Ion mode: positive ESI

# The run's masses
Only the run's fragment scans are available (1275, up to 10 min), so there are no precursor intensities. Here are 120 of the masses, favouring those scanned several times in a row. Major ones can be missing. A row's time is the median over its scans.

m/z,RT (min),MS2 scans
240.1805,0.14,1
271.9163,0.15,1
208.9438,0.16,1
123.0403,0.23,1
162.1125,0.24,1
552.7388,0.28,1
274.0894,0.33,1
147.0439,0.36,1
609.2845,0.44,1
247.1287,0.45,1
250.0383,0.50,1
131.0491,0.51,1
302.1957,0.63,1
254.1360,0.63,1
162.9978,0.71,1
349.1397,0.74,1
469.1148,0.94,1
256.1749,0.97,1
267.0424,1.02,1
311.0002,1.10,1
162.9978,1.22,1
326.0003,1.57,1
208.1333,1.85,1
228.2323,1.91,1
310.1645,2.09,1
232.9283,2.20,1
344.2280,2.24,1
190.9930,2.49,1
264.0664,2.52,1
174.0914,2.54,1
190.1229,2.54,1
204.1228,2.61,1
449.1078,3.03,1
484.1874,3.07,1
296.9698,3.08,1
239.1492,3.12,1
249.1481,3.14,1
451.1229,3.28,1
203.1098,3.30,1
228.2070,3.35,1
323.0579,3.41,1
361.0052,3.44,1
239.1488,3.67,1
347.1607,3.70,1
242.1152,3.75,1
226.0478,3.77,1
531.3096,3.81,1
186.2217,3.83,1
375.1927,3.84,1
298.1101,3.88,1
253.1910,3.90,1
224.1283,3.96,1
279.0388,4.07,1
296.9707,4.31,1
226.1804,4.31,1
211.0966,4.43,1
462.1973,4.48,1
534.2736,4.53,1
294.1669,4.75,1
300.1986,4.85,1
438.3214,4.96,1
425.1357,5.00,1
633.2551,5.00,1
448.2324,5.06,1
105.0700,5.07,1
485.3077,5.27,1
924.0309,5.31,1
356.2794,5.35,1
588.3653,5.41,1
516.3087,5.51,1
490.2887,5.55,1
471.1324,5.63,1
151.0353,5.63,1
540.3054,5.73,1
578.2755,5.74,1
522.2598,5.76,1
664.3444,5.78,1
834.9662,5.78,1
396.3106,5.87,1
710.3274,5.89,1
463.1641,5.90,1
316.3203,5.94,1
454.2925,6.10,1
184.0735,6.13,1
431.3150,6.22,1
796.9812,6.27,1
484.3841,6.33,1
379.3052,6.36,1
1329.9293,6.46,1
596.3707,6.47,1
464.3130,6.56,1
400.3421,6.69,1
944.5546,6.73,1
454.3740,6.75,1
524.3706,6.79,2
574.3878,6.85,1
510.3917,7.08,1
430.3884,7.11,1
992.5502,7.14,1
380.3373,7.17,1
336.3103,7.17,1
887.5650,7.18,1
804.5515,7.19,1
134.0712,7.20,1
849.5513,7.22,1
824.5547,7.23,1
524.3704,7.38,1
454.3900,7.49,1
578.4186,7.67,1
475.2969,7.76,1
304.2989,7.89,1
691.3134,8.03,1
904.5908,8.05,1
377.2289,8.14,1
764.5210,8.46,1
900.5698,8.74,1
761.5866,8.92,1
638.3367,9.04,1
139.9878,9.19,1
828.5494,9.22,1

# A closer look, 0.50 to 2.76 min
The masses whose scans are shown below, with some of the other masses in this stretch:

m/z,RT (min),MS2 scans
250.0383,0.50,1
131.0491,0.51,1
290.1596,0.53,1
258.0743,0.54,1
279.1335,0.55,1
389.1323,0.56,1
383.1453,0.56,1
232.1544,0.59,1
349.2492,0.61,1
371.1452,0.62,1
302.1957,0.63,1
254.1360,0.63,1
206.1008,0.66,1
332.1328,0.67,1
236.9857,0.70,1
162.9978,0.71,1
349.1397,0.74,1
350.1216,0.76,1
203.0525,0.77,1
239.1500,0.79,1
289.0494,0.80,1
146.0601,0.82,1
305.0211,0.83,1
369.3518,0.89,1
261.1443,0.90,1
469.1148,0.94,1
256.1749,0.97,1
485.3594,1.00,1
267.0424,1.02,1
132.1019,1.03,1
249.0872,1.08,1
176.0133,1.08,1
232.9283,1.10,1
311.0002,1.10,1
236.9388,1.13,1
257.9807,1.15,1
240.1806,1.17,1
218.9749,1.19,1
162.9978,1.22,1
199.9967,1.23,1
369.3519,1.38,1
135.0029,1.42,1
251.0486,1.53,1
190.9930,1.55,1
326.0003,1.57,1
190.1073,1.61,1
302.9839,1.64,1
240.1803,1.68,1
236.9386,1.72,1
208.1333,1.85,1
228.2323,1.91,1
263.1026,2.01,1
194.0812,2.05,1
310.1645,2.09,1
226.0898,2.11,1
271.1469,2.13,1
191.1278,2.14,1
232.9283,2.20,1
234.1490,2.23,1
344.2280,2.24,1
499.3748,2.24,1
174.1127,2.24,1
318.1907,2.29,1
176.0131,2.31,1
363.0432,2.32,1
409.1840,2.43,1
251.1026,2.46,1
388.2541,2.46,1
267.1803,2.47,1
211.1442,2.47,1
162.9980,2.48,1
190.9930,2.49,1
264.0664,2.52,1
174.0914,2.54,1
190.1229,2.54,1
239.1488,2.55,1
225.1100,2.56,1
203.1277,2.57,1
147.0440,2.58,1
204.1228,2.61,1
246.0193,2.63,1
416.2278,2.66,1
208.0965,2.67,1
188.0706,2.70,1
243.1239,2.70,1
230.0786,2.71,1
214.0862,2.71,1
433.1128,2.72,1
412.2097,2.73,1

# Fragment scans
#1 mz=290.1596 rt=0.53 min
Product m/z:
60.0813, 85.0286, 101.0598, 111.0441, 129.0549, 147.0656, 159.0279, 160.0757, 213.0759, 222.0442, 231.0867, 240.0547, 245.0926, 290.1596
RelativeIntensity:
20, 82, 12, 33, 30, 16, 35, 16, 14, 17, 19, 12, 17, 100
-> [M+H]+ of CAR 6:1;O2, C13H23NO6 (rule-based lipid annotation).
Assigned peaks: m/z 290.1596 C13H24NO6+ (precursor) | m/z 231.0867 C10H15O6+ (loss of C3H9N) | m/z 213.0759 C10H13O5+ | m/z 160.0757 C10H10NO+ | m/z 147.0656 C6H11O4+ (loss of C7H13NO2) | m/z 129.0549 C6H9O3+ (loss of C7H15NO3) | m/z 111.0441 C6H7O2+ (loss of C7H17NO4) | m/z 101.0598 C5H9O2+ (loss of C8H15NO4) | m/z 85.0286 C4H5O2+ | m/z 60.0813 C3H10N+

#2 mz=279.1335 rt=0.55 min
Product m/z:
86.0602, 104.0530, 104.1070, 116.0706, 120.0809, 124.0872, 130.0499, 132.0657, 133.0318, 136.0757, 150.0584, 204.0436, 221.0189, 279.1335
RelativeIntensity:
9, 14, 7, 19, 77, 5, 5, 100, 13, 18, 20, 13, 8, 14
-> [M+H]+ of C14H18N2O4; probably NC(Cc1ccccc1)C(=O)N1CC(O)CC1C(=O)O or a near isomer.
Assigned peaks: m/z 279.1335 C14H19N2O4+ (precursor) | m/z 136.0757 C8H10NO+ (loss of C6H9NO3) | m/z 132.0657 C5H10NO3+ (loss of C9H9NO) | m/z 130.0499 C5H8NO3+ (loss of C9H11NO) | m/z 120.0809 C8H10N+ (loss of C6H9NO4) | m/z 116.0706 C5H10NO2+ (loss of C9H9NO2) | m/z 104.1070 C5H14NO+ (loss of C9H5NO3) | m/z 86.0602 C4H8NO+ (loss of C10H11NO3)

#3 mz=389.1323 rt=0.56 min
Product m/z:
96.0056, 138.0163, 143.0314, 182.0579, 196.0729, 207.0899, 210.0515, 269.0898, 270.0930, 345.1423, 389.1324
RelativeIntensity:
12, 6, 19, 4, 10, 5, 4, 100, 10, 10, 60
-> Ion C17H22N2NaO7+, likely [M+Na]+ of C17H22N2O7; structure open.
Ranked candidates for C17H22N2O7 [M+Na]+: O=C(O)C1Cc2c([nH]c3ccccc23)C(C(O)C(O)C(O)C(O)CO)N1 (0.22) | O=CC(NC(Cc1c[nH]c2ccccc12)C(=O)O)C(O)C(O)C(O)CO (in silico) (0.14) | Tryptophan 2-C-mannoside, NC(Cc1c(C2OC(CO)C(O)C(O)C2O)[nH]c2ccccc12)C(=O)O (0.07) | not listed (0.57)
Assigned peaks: m/z 389.1324 C17H22N2NaO7+ (precursor) | m/z 345.1423 C16H22N2NaO5+ (loss of CO2) | m/z 269.0898 C13H14N2NaO3+ (loss of C4H8O4) | m/z 207.0899 C12H12N2Na+ (loss of C5H10O7) | m/z 196.0729 C11H11NNaO+ (loss of C6H11NO6) | m/z 182.0579 C10H9NNaO+ | m/z 143.0314 C4H8NaO4+ | m/z 138.0163 C4H5NNaO3+ | m/z 96.0056 C2H3NNaO2+

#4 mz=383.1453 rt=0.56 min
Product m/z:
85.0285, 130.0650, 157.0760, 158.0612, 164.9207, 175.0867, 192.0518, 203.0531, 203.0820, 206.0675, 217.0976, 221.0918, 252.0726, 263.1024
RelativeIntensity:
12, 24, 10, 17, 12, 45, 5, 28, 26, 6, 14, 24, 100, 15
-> Best ion formula, uncertain: C17H23N2O8+.
Assigned peaks: m/z 263.1024 C13H15N2O4+ (loss of C4H8O4) | m/z 252.0726 C8H14NO8+ (loss of C9H9N) | m/z 221.0918 C11H13N2O3+ (loss of C6H10O5) | m/z 217.0976 C12H13N2O2+ (loss of C5H10O6) | m/z 203.0820 C11H11N2O2+ (loss of C6H12O6) | m/z 175.0867 C10H11N2O+ | m/z 157.0760 C10H9N2+ | m/z 130.0650 C9H8N+ | m/z 85.0285 C4H5O2+

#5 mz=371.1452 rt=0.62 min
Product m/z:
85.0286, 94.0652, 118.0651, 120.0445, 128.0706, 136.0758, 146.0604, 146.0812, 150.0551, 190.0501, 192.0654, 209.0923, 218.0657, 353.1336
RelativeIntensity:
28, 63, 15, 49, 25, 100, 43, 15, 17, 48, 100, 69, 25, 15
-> Ion C16H23N2O8+, likely [M+H]+ of C16H22N2O8; structure open.
Ranked candidates for C16H22N2O8 [M+H]+: NC(CC(=O)c1ccccc1NC1OC(CO)C(O)C(O)C1O)C(=O)O (0.19) | Nc1ccccc1C(=O)CC(NC1OC(CO)C(O)C(O)C1O)C(=O)O (in silico) (0.09) | Nc1ccccc1C(=O)CC(NCC(=O)C(O)C(O)C(O)CO)C(=O)O (in silico) (0.03) | not listed (0.69)
Assigned peaks: m/z 353.1336 C16H21N2O7+ (loss of H2O) | m/z 218.0657 C8H12NO6+ (loss of C8H11NO2) | m/z 209.0923 C10H13N2O3+ (loss of C6H10O5) | m/z 192.0654 C10H10NO3+ (loss of C6H13NO5) | m/z 190.0501 C10H8NO3+ (loss of C6H15NO5) | m/z 150.0551 C8H8NO2+ | m/z 146.0812 C6H12NO3+ | m/z 146.0604 C9H8NO+ | m/z 136.0758 C8H10NO+ | m/z 128.0706 C6H10NO2+ | m/z 120.0445 C7H6NO+ | m/z 118.0651 C8H8N+ | m/z 94.0652 C6H8N+ | m/z 85.0286 C4H5O2+

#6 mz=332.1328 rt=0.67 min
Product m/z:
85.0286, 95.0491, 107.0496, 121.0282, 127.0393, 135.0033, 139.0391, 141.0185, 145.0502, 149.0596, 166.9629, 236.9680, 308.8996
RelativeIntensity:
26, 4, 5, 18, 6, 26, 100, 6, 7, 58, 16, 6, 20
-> Low-mass fragments fit 141.0185 C6H5O4+, 139.0391 C7H7O3+, 127.0393 C6H7O3+, 107.0496 C7H7O+, 85.0286 C4H5O2+. Candidate ion formulas, none certain: C14H22NO8+, score 0.19.

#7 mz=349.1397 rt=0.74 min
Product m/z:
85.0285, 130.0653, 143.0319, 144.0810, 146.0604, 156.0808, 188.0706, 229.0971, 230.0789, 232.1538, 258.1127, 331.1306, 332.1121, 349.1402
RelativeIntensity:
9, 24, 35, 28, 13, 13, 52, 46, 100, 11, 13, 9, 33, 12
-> Best ion formula, uncertain: C17H21N2O6+. Another ion of the same compound would help confirm this.
Assigned peaks: m/z 349.1402 C17H21N2O6+ (precursor) | m/z 332.1121 C17H18NO6+ (loss of NH3) | m/z 331.1306 C17H19N2O5+ (loss of H2O) | m/z 258.1127 C15H16NO3+ (loss of C2H5NO3) | m/z 230.0789 C10H14O6+• | m/z 229.0971 C13H13N2O2+ (loss of C4H8O4) | m/z 188.0706 C11H10NO2+ (loss of C6H11NO4) | m/z 156.0808 C11H10N+ (loss of C6H11NO6) | m/z 146.0604 C9H8NO+ | m/z 144.0810 C10H10N+ | m/z 130.0653 C9H8N+ | m/z 85.0285 C4H5O2+

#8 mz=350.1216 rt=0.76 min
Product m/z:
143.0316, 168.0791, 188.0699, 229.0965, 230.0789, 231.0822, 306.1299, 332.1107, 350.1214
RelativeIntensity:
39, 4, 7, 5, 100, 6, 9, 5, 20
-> Ion C15H21NNaO7+, likely [M+Na]+ of C15H21NO7; structure open. Likely class: Carboxylic acids and derivatives.
Ranked candidates for C15H21NO7 [M+Na]+: O=CC(NC(Cc1ccccc1)C(=O)O)C(O)C(O)C(O)CO (0.15) | not listed (0.85)
Assigned peaks: m/z 350.1214 C15H21NNaO7+ (precursor) | m/z 332.1107 C15H19NNaO6+ (loss of H2O) | m/z 306.1299 C14H21NNaO5+ (loss of CO2) | m/z 230.0789 C11H13NNaO3+ (loss of C4H8O4) | m/z 188.0699 C11H10NO2+ | m/z 168.0791 C10H11NNa+ (loss of C5H10O7) | m/z 143.0316 C4H8NaO4+

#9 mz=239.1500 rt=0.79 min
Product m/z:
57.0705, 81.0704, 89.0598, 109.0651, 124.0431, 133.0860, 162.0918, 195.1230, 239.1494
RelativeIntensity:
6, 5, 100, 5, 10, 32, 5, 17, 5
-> [M+H]+ of C10H22O6, probably pentaethylene glycol, OCCOCCOCCOCCOCCO.
Ranked candidates for C10H22O6 [M+H]+: pentaethylene glycol, OCCOCCOCCOCCOCCO (0.73) | not listed (0.27)
Assigned peaks: m/z 239.1494 C10H23O6+ (precursor) | m/z 195.1230 C8H19O5+ (loss of C2H4O) | m/z 133.0860 C6H13O3+ from *CCOCCOCCO | m/z 109.0651 C7H9O+ | m/z 89.0598 C4H9O2+ from *CCOCCO | m/z 81.0704 C6H9+ | m/z 57.0705 C4H9+ (loss of C6H14O6)

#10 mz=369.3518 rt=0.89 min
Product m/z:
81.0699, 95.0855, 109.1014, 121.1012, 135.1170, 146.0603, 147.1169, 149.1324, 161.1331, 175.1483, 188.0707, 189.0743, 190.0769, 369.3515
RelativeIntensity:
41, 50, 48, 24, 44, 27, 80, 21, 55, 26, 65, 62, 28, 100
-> Ion C27H45+, likely [M+H-2H2O]+ of C27H48O2; structure open. Likely class: Steroids and steroid derivatives.
Ranked candidates: Cholesterol, CC(C)CCCC(C)C1CCC2C3CC=C4CC(O)CCC4(C)C3CCC12C as [M+H-H2O]+ (0.26) | 5alpha-cholestane-5,6beta-diol, CC(C)CCCC(C)C1CCC2C3CC(O)C4(O)CCCCC4(C)C3CCC12C as [M+H-2H2O]+ (0.09) | 5-beta-cholestan-3-beta,6-beta-diol, CC(C)CCCC(C)C1CCC2C3CC(O)C4CC(O)CCC4(C)C3CCC12C as [M+H-2H2O]+ (0.08) | CC(C)CCCC(C)C1CCC2C3CCC4CC(O)CC(O)C4(C)C3CCC12C as [M+H-2H2O]+ (0.08) | 5alpha-Hydroxycholesterol, CC(C)CCCC(C)C1CCC2C3CCC4(O)CC(O)CCC4(C)C3CCC12C as [M+H-2H2O]+ (0.07) | not listed (0.42)
Assigned peaks: m/z 369.3515 C27H45+ (precursor) | m/z 175.1483 C13H19+ (loss of C14H26) | m/z 161.1331 C12H17+ | m/z 149.1324 C11H17+ | m/z 147.1169 C11H15+ | m/z 135.1170 C10H15+ | m/z 121.1012 C9H13+ | m/z 109.1014 C8H13+ | m/z 95.0855 C7H11+ | m/z 81.0699 C6H9+

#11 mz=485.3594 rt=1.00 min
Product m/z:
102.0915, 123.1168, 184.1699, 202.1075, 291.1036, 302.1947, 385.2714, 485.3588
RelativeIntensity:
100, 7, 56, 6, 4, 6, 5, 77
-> Ion C26H49N2O6+, likely [M+H]+ of C26H48N2O6; structure open.
Ranked candidates for C26H48N2O6 [M+H]+: CC1(C)CC(OC(=O)CCC(=O)OC2CC(C)(C)N(CCO)C(C)(C)C2)CC(C)(C)N1CCO (0.49) | CCON1C(C)(C)CC(OC(=O)CCC(=O)OC2CC(C)(C)N(OCC)C(C)(C)C2)CC1(C)C (0.05) | not listed (0.46)
Assigned peaks: m/z 485.3588 C26H49N2O6+ (precursor) | m/z 385.2714 C20H37N2O5+ (loss of C6H12O) | m/z 202.1075 C9H16NO4+ | m/z 184.1699 C11H22NO+ | m/z 123.1168 C9H15+ | m/z 102.0915 C5H12NO+

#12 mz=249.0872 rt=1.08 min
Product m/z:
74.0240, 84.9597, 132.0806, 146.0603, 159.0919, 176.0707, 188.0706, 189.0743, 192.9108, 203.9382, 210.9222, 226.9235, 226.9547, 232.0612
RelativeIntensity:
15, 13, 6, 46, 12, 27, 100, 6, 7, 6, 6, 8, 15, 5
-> Ion C12H13N2O4+, likely [M+H]+ of C12H12N2O4; structure open.
Ranked candidates for C12H12N2O4 [M+H]+: 3-(2-amino-2-carboxyethyl)indole-1-carboxylic acid, NC(Cc1cn(C(=O)O)c2ccccc12)C(=O)O (0.35) | 2-(carboxyamino)-3-(1H-indol-3-yl)propanoic acid, O=C(O)NC(Cc1c[nH]c2ccccc12)C(=O)O (0.14) | not listed (0.51)
Assigned peaks: m/z 232.0612 C12H10NO4+ (loss of NH3) | m/z 188.0706 C11H10NO2+ (loss of CH3NO2) | m/z 176.0707 C10H10NO2+ (loss of C2H3NO2) | m/z 159.0919 C10H11N2+ (loss of C2H2O4) | m/z 146.0603 C9H8NO+ (loss of C3H5NO3) | m/z 132.0806 C9H10N+ (loss of C3H3NO4) | m/z 74.0240 C2H4NO2+ (loss of C10H9NO2)

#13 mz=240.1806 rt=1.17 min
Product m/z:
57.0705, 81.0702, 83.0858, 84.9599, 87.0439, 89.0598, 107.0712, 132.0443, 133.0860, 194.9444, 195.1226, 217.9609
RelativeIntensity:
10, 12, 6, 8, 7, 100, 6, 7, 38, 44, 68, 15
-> Ion C10H26NO5+, likely [M+NH4]+ of C10H22O5; structure open.
Ranked candidates for C10H22O5 [M+NH4]+: 3,6,9,12-Tetraoxatetradecan-1-ol, CCOCCOCCOCCOCCO (0.47) | not listed (0.53)
Assigned peaks: m/z 195.1226 C8H19O5+ (loss of C2H7N) | m/z 107.0712 C4H11O3+ (loss of C6H15NO2) | m/z 89.0598 C4H9O2+ | m/z 87.0439 C4H7O2+ | m/z 83.0858 C6H11+ | m/z 81.0702 C6H9+ | m/z 57.0705 C4H9+

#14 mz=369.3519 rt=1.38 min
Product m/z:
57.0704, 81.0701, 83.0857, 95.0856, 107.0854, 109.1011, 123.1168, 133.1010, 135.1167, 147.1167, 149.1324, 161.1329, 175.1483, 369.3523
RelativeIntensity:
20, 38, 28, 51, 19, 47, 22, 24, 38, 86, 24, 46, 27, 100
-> Ion formula C27H45+; adduct and structure open.
Assigned peaks: m/z 369.3523 C27H45+ (precursor) | m/z 175.1483 C13H19+ (loss of C14H26) | m/z 161.1329 C12H17+ | m/z 149.1324 C11H17+ | m/z 147.1167 C11H15+ | m/z 135.1167 C10H15+ | m/z 133.1010 C10H13+ | m/z 123.1168 C9H15+ | m/z 109.1011 C8H13+ | m/z 107.0854 C8H11+ | m/z 95.0856 C7H11+ | m/z 83.0857 C6H11+ | m/z 81.0701 C6H9+ | m/z 57.0704 C4H9+

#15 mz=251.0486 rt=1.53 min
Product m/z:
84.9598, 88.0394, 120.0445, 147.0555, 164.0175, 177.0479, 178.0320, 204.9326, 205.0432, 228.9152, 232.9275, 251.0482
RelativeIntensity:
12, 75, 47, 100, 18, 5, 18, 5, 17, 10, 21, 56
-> Ion C11H11N2O3S+, likely [M+H]+ of C11H10N2O3S; structure open.
Ranked candidates for C11H10N2O3S [M+H]+: O=C(O)C1CSC2(N1)C(=O)Nc1ccccc12 (0.11) | O=C(O)C1CSC2Nc3ccccc3C(=O)N21 (in silico) (0.07) | O=C(O)C1CSC(c2nc3ccccc3o2)N1 (in silico) (0.06) | not listed (0.76)
Assigned peaks: m/z 251.0482 C11H11N2O3S+ (precursor) | m/z 205.0432 C10H9N2OS+ (loss of CH2O2) | m/z 178.0320 C9H8NOS+ (loss of C2H3NO2) | m/z 177.0479 C9H9N2S+ (loss of C2H2O3) | m/z 147.0555 C8H7N2O+ (loss of C3H4O2S) | m/z 120.0445 C7H6NO+ (loss of C4H5NO2S) | m/z 88.0394 C3H6NO2+ (loss of C8H5NOS)

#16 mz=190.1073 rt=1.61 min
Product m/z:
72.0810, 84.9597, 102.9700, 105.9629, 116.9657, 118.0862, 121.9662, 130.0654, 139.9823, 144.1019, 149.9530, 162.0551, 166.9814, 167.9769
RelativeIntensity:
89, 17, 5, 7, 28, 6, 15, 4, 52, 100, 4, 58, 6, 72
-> Ion formula C8H16NO4+; adduct and structure open. Much of the strong signal is not assigned to this ion.

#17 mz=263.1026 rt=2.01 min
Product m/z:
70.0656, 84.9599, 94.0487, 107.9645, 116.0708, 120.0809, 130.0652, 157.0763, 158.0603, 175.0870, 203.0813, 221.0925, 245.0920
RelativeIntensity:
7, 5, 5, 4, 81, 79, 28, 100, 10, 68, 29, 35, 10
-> Ion C13H15N2O4+, likely [M+H]+ of C13H14N2O4; structure open.
Ranked candidates for C13H14N2O4 [M+H]+: CC(=O)N1C(C(=O)O)CC2(O)c3ccccc3NC12 (0.16) | not listed (0.84)
Assigned peaks: m/z 245.0920 C13H13N2O3+ (loss of H2O) | m/z 221.0925 C11H13N2O3+ (loss of C2H2O) | m/z 203.0813 C11H11N2O2+ (loss of C2H4O2) | m/z 175.0870 C10H11N2O+ (loss of C3H4O3) | m/z 158.0603 C10H8NO+ (loss of C3H7NO3) | m/z 157.0763 C10H9N2+ (loss of C3H6O4) | m/z 130.0652 C9H8N+ (loss of C4H7NO4) | m/z 120.0809 C8H10N+ (loss of C5H5NO4) | m/z 116.0708 C5H10NO2+ (loss of C8H5NO2) | m/z 70.0656 C4H8N+ (loss of C9H7NO4)

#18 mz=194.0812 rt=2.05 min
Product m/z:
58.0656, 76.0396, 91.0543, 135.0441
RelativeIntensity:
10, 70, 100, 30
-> [M+H]+ of C10H11NO3: Phenylacetylglycine, O=C(O)CNC(=O)Cc1ccccc1.
Ranked candidates for C10H11NO3 [M+H]+: Phenylacetylglycine, O=C(O)CNC(=O)Cc1ccccc1 (0.93) | not listed (0.07)
Assigned peaks: m/z 135.0441 C8H7O2+ (loss of C2H5NO) | m/z 91.0543 C7H7+ benzyl/tropylium | m/z 76.0396 C2H6NO2+ (loss of C8H6O) | m/z 58.0656 C3H8N+ (loss of C7H4O3)

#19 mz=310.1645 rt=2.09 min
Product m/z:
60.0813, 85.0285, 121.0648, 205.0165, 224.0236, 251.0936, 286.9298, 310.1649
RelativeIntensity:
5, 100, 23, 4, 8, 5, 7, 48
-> Ion formula C16H24NO5+; adduct and structure open. Likely class: Fatty Acyls.
Assigned peaks: m/z 310.1649 C16H24NO5+ (precursor) | m/z 121.0648 C8H9O+ (loss of C8H15NO4) | m/z 85.0285 C4H5O2+ | m/z 60.0813 C3H10N+

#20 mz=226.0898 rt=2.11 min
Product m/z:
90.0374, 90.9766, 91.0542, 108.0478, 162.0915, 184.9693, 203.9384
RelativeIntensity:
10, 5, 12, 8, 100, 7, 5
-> Ion C11H16NO2S+, likely [M+H]+ of C11H15NO2S; structure open.
Ranked candidates for C11H15NO2S [M+H]+: CS(=O)CCNC(=O)Cc1ccccc1 (in silico) (0.20) | not listed (0.80)
Assigned peaks: m/z 162.0915 C10H12NO+ (loss of CH4OS) | m/z 108.0478 C3H10NOS+ (loss of C8H6O) | m/z 91.0542 C7H7+ (loss of C4H9NO2S) | m/z 90.0374 C3H8NS+ (loss of C8H8O2)

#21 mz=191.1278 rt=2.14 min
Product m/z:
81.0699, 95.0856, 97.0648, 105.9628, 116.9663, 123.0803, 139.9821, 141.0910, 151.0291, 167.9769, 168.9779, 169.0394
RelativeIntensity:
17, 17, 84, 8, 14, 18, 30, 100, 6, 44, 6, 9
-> Ion C9H19O4+, likely [M+H]+ of C9H18O4; structure open.
Assigned peaks: m/z 141.0910 C8H13O2+ | m/z 123.0803 C8H11O+ | m/z 97.0648 C6H9O+ | m/z 95.0856 C7H11+ | m/z 81.0699 C6H9+

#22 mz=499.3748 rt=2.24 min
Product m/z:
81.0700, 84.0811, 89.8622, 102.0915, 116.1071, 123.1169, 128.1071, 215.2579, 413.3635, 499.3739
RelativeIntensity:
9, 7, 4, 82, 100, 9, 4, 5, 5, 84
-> Ion C27H51N2O6+, likely [M+H]+ of C27H50N2O6; structure open.
Assigned peaks: m/z 499.3739 C27H51N2O6+ (precursor) | m/z 413.3635 C25H49O4+ (loss of C2H2N2O2) | m/z 128.1071 C7H14NO+ | m/z 123.1169 C9H15+ | m/z 116.1071 C6H14NO+ | m/z 102.0915 C5H12NO+ | m/z 84.0811 C5H10N+ | m/z 81.0700 C6H9+

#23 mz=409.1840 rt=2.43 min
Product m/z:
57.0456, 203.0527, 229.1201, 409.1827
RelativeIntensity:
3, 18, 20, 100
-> Ion formula C19H30NaO8+; adduct and structure open.
Ranked candidates for C19H30O8 [M+Na]+: Citroside A, CC(=O)C=C=C1C(C)(C)CC(O)CC1(C)OC1OC(CO)C(O)C(O)C1O (0.07) | CC1=C(O)C(=O)CC(C)(C)C1C=CC(C)OC1OC(CO)C(O)C(O)C1O (0.05) | not listed (0.88)
Assigned peaks: m/z 409.1827 C19H30NaO8+ (precursor) | m/z 229.1201 C13H18NaO2+ (loss of C6H12O6) | m/z 203.0527 C6H12NaO6+

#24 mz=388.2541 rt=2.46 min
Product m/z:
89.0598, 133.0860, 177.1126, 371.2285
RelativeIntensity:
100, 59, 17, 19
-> [M+NH4]+ of C16H34O9, probably Octaethylene glycol, OCCOCCOCCOCCOCCOCCOCCOCCO.
Ranked candidates for C16H34O9 [M+NH4]+: Octaethylene glycol, OCCOCCOCCOCCOCCOCCOCCOCCO (0.73) | not listed (0.27)
Assigned peaks: m/z 371.2285 C16H35O9+ (loss of NH3) | m/z 177.1126 C8H17O4+ from *CCOCCOCCOCCO | m/z 133.0860 C6H13O3+ from *CCOCCOCCO | m/z 89.0598 C4H9O2+ from *CCOCCO

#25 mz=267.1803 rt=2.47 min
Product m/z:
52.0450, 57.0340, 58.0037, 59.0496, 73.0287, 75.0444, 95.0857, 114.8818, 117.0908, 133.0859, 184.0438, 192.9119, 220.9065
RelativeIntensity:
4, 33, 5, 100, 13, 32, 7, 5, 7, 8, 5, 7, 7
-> Ion C12H27O6+, likely [M+H]+ of C12H26O6; structure open.
Ranked candidates for C12H26O6 [M+H]+: 3-[2-[2-(2-hydroxypropoxy)propoxy]propoxy]propane-1,2-diol, CC(O)COC(C)COC(C)COCC(O)CO (0.16) | CC(CO)OCC(C)OCC(C)OCC(O)CO (0.12) | OCCCOCCCOCCCOCC(O)CO (in silico) (0.07) | CC(O)COC(CO)COC(C)COC(C)CO (in silico) (0.03) | not listed (0.62)
Assigned peaks: m/z 133.0859 C6H13O3+ (loss of C6H14O3) | m/z 117.0908 C6H13O2+ (loss of C6H14O4) | m/z 95.0857 C7H11+ | m/z 75.0444 C3H7O2+ (loss of C9H20O4) | m/z 73.0287 C3H5O2+ | m/z 59.0496 C3H7O+ | m/z 57.0340 C3H5O+

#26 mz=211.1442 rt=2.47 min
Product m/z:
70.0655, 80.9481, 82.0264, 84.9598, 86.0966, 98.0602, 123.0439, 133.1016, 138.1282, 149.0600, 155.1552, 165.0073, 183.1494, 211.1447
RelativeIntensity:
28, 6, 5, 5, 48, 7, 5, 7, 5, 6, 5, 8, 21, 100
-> Ion formula C11H19N2O2+; adduct and structure open. Likely class: Carboxylic acids and derivatives.
Ranked candidates for C11H18N2O2 [M+H]+: Cyclo(proline-leucine), CC(C)CC1NC(=O)C2CCCN2C1=O (0.28) | not listed (0.72)
Assigned peaks: m/z 211.1447 C11H19N2O2+ (precursor) | m/z 183.1494 C10H19N2O+ (loss of CO) | m/z 155.1552 C9H19N2+ (loss of C2O2) | m/z 138.1282 C9H16N+ (loss of C2H3NO2) | m/z 133.1016 C10H13+ (loss of CH6N2O2) | m/z 123.0439 C7H7O2+ (loss of C4H12N2) | m/z 98.0602 C5H8NO+ (loss of C6H11NO) | m/z 86.0966 C5H12N+ (loss of C6H7NO2) | m/z 70.0655 C4H8N+ (loss of C7H11NO2)

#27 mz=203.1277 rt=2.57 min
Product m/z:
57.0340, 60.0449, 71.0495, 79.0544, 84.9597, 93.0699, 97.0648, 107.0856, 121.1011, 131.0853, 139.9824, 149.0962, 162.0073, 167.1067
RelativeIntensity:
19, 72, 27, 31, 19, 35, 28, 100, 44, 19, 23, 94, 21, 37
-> Ion C10H19O4+, likely [M+H]+ of C10H18O4; structure open.
Assigned peaks: m/z 167.1067 C10H15O2+ (loss of 2 H2O) | m/z 149.0962 C10H13O+ (loss of 3 H2O) | m/z 131.0853 C10H11+ | m/z 121.1011 C9H13+ | m/z 107.0856 C8H11+ | m/z 97.0648 C6H9O+ (loss of C4H10O3) | m/z 93.0699 C7H9+ | m/z 79.0544 C6H7+ | m/z 71.0495 C4H7O+ (loss of C6H12O3) | m/z 57.0340 C3H5O+ (loss of C7H14O3)

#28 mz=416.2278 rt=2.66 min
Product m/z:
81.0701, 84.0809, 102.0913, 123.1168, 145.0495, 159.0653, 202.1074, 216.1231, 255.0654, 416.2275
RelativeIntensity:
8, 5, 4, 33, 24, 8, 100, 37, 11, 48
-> Ion C20H34NO8+, likely [M+H]+ of C20H33NO8; structure open.
Ranked candidates for C20H33NO8 [M+H]+: COC(=O)CCC(=O)OC1CC(C)(C)N(CCOC(=O)CCC(=O)O)C(C)(C)C1 (in silico) (0.21) | not listed (0.79)
Assigned peaks: m/z 416.2275 C20H34NO8+ (precursor) | m/z 216.1231 C10H18NO4+ | m/z 202.1074 C9H16NO4+ | m/z 159.0653 C7H11O4+ | m/z 145.0495 C6H9O4+ | m/z 123.1168 C9H15+ | m/z 102.0913 C5H12NO+ | m/z 84.0809 C5H10N+ | m/z 81.0701 C6H9+

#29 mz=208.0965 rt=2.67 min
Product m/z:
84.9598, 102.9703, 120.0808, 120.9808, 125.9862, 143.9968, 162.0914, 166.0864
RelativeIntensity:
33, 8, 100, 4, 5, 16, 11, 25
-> [M+H]+ of C11H13NO3: N-acetylphenylalanine, CC(=O)NC(Cc1ccccc1)C(=O)O. Likely class: Carboxylic acids and derivatives.
Ranked candidates for C11H13NO3 [M+H]+: N-acetylphenylalanine, CC(=O)NC(Cc1ccccc1)C(=O)O (0.93) | not listed (0.07)
Assigned peaks: m/z 166.0864 C9H12NO2+ (loss of C2H2O) | m/z 162.0914 C10H12NO+ (loss of CH2O2) | m/z 120.0808 C8H10N+ phenylalanine immonium

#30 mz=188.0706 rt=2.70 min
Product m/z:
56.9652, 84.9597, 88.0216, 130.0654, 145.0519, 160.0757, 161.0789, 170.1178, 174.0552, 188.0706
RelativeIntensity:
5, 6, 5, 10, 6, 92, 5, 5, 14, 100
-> Ion formula C11H10NO2+; adduct and structure open.
Assigned peaks: m/z 188.0706 C11H10NO2+ (precursor) | m/z 174.0552 C10H8NO2+ (loss of CH2) | m/z 160.0757 C10H10NO+ (loss of CO) | m/z 130.0654 C9H8N+ (loss of C2H2O2)

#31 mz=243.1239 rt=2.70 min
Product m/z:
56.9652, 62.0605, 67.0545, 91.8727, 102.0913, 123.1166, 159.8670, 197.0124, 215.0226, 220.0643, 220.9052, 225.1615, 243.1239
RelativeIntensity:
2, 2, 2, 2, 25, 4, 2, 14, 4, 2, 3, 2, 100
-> Best ion formula, uncertain: C12H19O5+. This scan alone may not settle the call.

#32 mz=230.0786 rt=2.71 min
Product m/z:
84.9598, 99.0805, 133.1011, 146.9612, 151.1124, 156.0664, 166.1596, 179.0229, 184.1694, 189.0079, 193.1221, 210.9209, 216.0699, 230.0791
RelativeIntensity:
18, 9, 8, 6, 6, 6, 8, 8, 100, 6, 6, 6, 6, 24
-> Elutes with scan 29, and the two masses fit one molecule, C11H13NO3, as [M+H]+ there and [M+Na]+ here. So this ion is probably C11H13NNaO3+.

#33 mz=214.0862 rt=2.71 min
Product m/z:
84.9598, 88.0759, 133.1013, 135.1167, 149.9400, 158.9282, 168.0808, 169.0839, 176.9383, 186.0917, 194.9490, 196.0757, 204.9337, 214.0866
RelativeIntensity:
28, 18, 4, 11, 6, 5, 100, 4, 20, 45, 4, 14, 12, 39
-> Ion C13H12NO2+, likely [M+H]+ of C13H11NO2; structure open.
Assigned peaks: m/z 214.0866 C13H12NO2+ (precursor) | m/z 196.0757 C13H10NO+ (loss of H2O) | m/z 186.0917 C12H12NO+ (loss of CO) | m/z 168.0808 C12H10N+ (loss of CH2O2)

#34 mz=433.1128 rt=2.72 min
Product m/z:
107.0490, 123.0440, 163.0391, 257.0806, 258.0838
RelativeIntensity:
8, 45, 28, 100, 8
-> Ion formula C21H21O10+; adduct and structure open. Likely class: Isoflavonoids.
Assigned peaks: m/z 257.0806 C15H13O4+ (loss of C6H8O6) | m/z 163.0391 C9H7O3+ | m/z 123.0440 C7H7O2+ | m/z 107.0490 C7H7O+

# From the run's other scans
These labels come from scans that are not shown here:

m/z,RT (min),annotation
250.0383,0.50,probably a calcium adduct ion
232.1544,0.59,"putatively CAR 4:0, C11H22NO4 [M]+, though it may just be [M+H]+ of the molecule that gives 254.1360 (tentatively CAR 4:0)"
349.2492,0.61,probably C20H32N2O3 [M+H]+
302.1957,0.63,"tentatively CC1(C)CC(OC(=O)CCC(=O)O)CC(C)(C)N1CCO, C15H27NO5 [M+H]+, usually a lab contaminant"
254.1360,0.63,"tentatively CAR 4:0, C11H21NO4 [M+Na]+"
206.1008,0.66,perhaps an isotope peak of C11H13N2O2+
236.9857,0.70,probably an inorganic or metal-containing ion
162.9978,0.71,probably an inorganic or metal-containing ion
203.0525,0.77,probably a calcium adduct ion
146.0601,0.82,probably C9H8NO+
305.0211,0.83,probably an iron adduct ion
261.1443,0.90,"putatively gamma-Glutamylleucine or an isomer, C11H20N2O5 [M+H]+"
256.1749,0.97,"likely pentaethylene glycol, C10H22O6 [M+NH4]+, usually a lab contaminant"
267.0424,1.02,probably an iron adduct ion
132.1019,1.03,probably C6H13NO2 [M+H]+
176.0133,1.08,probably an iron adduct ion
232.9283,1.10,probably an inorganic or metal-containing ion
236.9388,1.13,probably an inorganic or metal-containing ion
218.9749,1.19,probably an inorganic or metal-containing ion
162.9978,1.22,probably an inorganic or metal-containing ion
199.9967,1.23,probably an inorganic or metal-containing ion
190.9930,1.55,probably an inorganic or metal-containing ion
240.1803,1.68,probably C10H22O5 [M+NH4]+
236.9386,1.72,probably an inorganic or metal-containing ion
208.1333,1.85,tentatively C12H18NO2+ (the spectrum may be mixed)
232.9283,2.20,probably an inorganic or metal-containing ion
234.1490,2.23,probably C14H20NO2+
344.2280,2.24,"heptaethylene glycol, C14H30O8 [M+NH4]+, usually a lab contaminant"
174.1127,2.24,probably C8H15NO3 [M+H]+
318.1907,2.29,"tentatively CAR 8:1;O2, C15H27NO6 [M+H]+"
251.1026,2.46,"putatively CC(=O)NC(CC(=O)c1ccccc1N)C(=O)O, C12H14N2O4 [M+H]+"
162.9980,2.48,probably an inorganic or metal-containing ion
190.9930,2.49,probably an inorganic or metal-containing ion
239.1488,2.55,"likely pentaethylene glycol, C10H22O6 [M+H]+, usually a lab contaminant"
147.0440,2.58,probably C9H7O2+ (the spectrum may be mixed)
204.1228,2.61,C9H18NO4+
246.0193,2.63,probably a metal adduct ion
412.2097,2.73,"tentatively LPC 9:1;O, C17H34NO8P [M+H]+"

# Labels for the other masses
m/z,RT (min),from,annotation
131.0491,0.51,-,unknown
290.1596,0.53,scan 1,"CAR 6:1;O2, C13H23NO6 [M+H]+"
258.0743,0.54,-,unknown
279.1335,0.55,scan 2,"likely NC(Cc1ccccc1)C(=O)N1CC(O)CC1C(=O)O or an isomer, C14H18N2O4 [M+H]+"
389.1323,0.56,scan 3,probably C17H22N2O7 [M+Na]+
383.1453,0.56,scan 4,tentatively C17H23N2O8+
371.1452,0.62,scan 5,probably C16H22N2O8 [M+H]+
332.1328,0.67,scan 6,unknown
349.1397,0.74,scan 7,tentatively C17H21N2O6+
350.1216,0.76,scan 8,probably C15H21NO7 [M+Na]+
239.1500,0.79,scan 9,"likely pentaethylene glycol, C10H22O6 [M+H]+, usually a lab contaminant"
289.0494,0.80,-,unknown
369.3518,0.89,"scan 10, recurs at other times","probably C27H48O2 [M+H-2H2O]+ (perhaps background, or a peak's tail)"
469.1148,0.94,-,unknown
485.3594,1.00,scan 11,probably C26H48N2O6 [M+H]+
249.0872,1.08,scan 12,probably C12H12N2O4 [M+H]+
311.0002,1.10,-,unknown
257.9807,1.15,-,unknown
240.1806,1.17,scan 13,probably C10H22O5 [M+NH4]+
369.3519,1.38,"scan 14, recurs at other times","C27H45+ (perhaps background, or a peak's tail)"
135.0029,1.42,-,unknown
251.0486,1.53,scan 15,probably C11H10N2O3S [M+H]+
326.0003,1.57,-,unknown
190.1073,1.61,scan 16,probably C8H16NO4+ (the spectrum may be mixed)
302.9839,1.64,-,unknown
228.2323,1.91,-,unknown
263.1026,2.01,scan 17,probably C13H14N2O4 [M+H]+
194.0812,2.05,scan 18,"Phenylacetylglycine, C10H11NO3 [M+H]+"
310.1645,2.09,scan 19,C16H24NO5+
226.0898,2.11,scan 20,probably C11H15NO2S [M+H]+
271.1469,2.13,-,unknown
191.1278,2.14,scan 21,probably C9H18O4 [M+H]+
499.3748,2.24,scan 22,probably C27H50N2O6 [M+H]+
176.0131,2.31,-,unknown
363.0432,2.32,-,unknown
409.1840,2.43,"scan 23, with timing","C19H30NaO8+, though it may just be [M+K]+ of the molecule that gives 388.2541 (likely Octaethylene glycol), usually a lab contaminant"
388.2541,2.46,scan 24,"likely Octaethylene glycol, C16H34O9 [M+NH4]+, usually a lab contaminant"
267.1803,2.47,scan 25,probably C12H26O6 [M+H]+
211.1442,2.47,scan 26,C11H19N2O2+
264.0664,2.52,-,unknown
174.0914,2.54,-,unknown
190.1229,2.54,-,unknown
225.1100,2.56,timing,probably [M+Na]+ of the molecule that gives 203.1277 (C10H18O4)
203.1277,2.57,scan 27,probably C10H18O4 [M+H]+
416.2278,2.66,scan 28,probably C20H33NO8 [M+H]+
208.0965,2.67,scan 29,"N-acetylphenylalanine, C11H13NO3 [M+H]+"
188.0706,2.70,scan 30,C11H10NO2+
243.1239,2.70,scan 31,tentatively C12H19O5+
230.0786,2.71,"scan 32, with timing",probably [M+Na]+ of the molecule that gives 208.0965 (N-acetylphenylalanine)
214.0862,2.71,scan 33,probably C13H11NO2 [M+H]+
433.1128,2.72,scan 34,C21H21O10+

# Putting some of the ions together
- At 2.57 min, 2 masses probably come from one molecule, C10H18O4: 203.1277 [M+H]+ and 225.1100 [M+Na]+.
- At 2.67 min, 2 masses probably come from one molecule, N-acetylphenylalanine (C11H13NO3): 208.0965 [M+H]+ and 230.0786 [M+Na]+.